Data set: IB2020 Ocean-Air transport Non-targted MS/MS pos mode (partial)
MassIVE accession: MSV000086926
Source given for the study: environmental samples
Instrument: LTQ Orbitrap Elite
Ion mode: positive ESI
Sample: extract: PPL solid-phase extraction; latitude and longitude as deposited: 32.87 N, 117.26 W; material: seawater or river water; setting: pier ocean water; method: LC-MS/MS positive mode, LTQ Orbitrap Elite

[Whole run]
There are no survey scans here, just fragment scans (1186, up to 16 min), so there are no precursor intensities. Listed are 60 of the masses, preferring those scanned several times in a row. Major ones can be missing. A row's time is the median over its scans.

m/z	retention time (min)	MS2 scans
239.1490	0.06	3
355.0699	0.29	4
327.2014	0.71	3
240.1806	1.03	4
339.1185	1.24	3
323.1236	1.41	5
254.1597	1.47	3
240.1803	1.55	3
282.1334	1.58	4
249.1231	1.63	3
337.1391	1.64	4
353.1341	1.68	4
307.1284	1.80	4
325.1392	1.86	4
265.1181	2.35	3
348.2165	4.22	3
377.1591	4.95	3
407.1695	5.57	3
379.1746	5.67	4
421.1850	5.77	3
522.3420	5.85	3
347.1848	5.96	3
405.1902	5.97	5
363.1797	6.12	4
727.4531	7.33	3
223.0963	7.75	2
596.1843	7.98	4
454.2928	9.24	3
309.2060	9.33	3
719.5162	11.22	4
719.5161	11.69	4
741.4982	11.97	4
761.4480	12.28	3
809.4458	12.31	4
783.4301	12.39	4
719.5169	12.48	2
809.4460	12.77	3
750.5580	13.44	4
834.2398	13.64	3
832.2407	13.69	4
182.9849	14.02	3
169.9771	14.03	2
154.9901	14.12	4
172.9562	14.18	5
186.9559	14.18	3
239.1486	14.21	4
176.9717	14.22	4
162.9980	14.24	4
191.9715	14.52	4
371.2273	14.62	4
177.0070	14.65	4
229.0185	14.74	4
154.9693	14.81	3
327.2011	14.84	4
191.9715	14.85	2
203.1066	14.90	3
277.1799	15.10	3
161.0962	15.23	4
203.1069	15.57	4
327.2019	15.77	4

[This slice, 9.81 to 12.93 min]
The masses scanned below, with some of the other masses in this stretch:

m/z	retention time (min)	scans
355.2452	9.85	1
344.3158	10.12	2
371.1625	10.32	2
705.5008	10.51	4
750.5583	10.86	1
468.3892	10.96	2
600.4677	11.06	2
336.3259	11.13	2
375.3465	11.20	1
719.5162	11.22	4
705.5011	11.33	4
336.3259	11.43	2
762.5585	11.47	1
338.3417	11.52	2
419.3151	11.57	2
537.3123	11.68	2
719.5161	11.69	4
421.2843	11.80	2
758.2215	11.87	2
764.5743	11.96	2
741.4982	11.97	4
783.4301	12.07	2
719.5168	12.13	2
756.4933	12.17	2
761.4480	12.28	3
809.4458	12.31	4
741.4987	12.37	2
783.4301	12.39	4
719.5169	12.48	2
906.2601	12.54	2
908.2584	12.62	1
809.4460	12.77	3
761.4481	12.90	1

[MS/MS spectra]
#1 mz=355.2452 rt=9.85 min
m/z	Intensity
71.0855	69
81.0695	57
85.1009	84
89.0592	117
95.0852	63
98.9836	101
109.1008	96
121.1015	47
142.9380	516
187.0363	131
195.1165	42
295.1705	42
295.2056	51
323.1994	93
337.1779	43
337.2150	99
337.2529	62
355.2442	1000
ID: Fragments with one fitting formula: 109.1008 C8H13+, 95.0852 C7H11+, 89.0592 C4H9O2+, 85.1009 C6H13+, 81.0695 C6H9+, 71.0855 C5H11+.

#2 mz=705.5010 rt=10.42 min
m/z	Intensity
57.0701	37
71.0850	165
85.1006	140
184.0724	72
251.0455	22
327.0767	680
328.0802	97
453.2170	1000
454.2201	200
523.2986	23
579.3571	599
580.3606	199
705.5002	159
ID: Best ion formula, uncertain: C45H70O4P+.
Ranked candidates for C45H69O4P [M+H]+:
- tris(2-nonylphenyl) phosphate, CCCCCCCCCc1ccccc1OP(=O)(Oc1ccccc1CCCCCCCCC)Oc1ccccc1CCCCCCCCC (9%)
- tris[2-(7-methyloctyl)phenyl] phosphate, CC(C)CCCCCCc1ccccc1OP(=O)(Oc1ccccc1CCCCCCC(C)C)Oc1ccccc1CCCCCCC(C)C (7%)
- tris(4-nonylphenyl) phosphate, CCCCCCCCCc1ccc(OP(=O)(Oc2ccc(CCCCCCCCC)cc2)Oc2ccc(CCCCCCCCC)cc2)cc1 (7%)
- CCCCCCC(C)(C)c1ccc(OP(=O)(Oc2ccc(C(C)(C)CCCCCC)cc2)Oc2ccc(C(C)(C)CCCCCC)cc2)cc1 (in silico) (4%)
- something else (73%)
Peaks:
- 71.0850: C5H11+
- 85.1006: C6H13+
- 327.0767: C18H16O4P+
- 453.2170: C27H34O4P+
- 579.3571: C36H52O4P+
- 705.5002: C45H70O4P+ precursor

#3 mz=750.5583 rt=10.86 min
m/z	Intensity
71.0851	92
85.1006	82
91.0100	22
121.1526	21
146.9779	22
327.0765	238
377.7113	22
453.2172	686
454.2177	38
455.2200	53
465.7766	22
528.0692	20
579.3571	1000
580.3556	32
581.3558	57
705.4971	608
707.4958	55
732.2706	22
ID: Losses from the precursor: C2H7N to 705.4971. Fragments with one fitting formula: 85.1006 C6H13+, 71.0851 C5H11+.

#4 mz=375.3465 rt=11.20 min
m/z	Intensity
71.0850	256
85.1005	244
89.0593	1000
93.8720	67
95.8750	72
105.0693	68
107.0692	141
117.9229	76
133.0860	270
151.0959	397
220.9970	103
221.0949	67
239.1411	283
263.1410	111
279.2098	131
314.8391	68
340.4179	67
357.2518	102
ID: [M+H]+ of C22H46O4; a weak lead is 2-[2-(2-hexadecoxyethoxy)ethoxy]ethanol, CCCCCCCCCCCCCCCCOCCOCCOCCO or something close to it. Class: Organooxygen compounds.
Peaks:
- 71.0850: C5H11+
- 85.1005: C6H13+
- 105.0693: C8H9+
- 107.0692: C4H11O3+
- 151.0959: C6H15O4+

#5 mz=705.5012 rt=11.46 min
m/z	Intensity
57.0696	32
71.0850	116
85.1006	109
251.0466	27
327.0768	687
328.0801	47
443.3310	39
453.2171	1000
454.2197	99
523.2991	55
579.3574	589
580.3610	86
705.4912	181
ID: Best ion formula, uncertain: C45H70O4P+.
Ranked candidates for C45H69O4P [M+H]+:
- tris(2-nonylphenyl) phosphate, CCCCCCCCCc1ccccc1OP(=O)(Oc1ccccc1CCCCCCCCC)Oc1ccccc1CCCCCCCCC (9%)
- tris[2-(7-methyloctyl)phenyl] phosphate, CC(C)CCCCCCc1ccccc1OP(=O)(Oc1ccccc1CCCCCCC(C)C)Oc1ccccc1CCCCCCC(C)C (7%)
- tris(4-nonylphenyl) phosphate, CCCCCCCCCc1ccc(OP(=O)(Oc2ccc(CCCCCCCCC)cc2)Oc2ccc(CCCCCCCCC)cc2)cc1 (7%)
- CCCCCCC(C)(C)c1ccc(OP(=O)(Oc2ccc(C(C)(C)CCCCCC)cc2)Oc2ccc(C(C)(C)CCCCCC)cc2)cc1 (in silico) (4%)
- something else (73%)
Peaks:
- 71.0850: C5H11+
- 85.1006: C6H13+
- 327.0768: C18H16O4P+
- 453.2171: C27H34O4P+
- 579.3574: C36H52O4P+
- 705.4912: C45H70O4P+ precursor

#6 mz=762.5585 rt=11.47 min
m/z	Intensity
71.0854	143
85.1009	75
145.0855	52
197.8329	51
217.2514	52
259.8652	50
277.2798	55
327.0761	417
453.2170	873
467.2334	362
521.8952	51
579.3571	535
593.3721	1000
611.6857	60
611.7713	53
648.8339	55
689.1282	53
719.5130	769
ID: Fragments with one fitting formula: 145.0855 C7H13O3+, 85.1009 C6H13+, 71.0854 C5H11+.

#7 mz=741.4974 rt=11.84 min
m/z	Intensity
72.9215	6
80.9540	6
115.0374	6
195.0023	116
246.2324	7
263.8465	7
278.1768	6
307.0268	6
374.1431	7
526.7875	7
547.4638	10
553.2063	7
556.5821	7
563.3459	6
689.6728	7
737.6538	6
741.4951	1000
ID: Best ion formula, uncertain: C46H71NaO4P+. Another ion of the same compound would help confirm this.

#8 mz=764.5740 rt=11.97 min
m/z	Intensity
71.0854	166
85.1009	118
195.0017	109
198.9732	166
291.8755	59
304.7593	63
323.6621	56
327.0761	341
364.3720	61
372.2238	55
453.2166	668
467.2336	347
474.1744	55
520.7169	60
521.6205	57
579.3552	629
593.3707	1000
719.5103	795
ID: Fragments with one fitting formula: 85.1009 C6H13+, 71.0854 C5H11+.

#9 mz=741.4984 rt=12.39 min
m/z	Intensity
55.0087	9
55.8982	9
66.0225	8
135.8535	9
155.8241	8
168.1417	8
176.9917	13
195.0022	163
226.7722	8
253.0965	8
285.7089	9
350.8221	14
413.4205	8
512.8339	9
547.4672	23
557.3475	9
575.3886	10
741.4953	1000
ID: Best ion formula, uncertain: C46H71NaO4P+. Another ion of the same compound would help confirm this.

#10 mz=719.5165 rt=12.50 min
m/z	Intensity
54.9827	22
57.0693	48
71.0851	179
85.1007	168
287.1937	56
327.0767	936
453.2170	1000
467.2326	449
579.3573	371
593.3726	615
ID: Ion C46H72O4P+, likely [M+H]+ of C46H71O4P; structure open.
Peaks:
- 57.0693: C4H9+
- 71.0851: C5H11+
- 85.1007: C6H13+
- 327.0767: C18H16O4P+
- 453.2170: C27H34O4P+
- 467.2326: C28H36O4P+
- 579.3573: C36H52O4P+
- 593.3726: C37H54O4P+

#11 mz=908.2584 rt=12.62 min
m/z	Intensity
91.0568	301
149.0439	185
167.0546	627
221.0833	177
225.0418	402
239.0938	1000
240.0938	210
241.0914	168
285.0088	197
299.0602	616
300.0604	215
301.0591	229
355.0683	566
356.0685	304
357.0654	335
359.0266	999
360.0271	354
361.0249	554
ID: Reads as siloxane background ion.

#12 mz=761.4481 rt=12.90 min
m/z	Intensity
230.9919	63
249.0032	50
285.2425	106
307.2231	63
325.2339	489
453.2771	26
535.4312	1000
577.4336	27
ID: A weak lead: SQDG 28:0, C37H70O12S, [M+Na]+.
Peaks:
- 249.0032: C6H10NaO7S+
- 307.2231: C17H32NaO3+
- 325.2339: C17H34NaO4+
- 535.4312: C31H60NaO5+

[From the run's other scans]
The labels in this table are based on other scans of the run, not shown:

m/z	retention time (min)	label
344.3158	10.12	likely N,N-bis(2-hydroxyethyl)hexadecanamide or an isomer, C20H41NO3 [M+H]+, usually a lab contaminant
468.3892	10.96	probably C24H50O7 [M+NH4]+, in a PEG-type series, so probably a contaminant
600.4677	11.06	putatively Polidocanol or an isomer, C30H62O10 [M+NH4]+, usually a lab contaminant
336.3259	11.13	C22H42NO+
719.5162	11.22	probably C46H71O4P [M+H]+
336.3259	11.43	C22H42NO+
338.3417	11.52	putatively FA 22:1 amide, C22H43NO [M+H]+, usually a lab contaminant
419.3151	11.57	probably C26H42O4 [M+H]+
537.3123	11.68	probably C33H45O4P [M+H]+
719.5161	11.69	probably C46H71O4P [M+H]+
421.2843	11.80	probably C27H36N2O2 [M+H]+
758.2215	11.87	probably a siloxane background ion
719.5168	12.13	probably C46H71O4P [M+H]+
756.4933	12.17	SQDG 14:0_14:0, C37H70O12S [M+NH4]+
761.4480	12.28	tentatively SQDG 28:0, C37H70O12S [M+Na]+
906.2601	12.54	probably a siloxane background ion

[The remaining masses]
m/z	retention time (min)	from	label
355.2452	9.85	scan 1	unlabelled
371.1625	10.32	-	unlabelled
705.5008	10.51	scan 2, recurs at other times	tentatively C45H70O4P+ (perhaps background, or a peak's tail)
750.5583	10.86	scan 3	unlabelled
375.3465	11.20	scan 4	tentatively 2-[2-(2-hexadecoxyethoxy)ethoxy]ethanol or an isomer, C22H46O4 [M+H]+, usually a lab contaminant
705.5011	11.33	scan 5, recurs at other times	tentatively C45H70O4P+ (perhaps background, or a peak's tail)
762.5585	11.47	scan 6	unlabelled
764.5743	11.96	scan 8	unlabelled
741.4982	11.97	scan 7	tentatively C46H71NaO4P+
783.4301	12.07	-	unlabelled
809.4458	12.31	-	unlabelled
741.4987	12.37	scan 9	tentatively C46H71NaO4P+
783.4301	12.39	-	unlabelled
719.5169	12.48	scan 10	probably C46H71O4P [M+H]+
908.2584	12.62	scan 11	probably a siloxane background ion
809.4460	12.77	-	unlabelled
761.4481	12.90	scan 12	tentatively SQDG 28:0, C37H70O12S [M+Na]+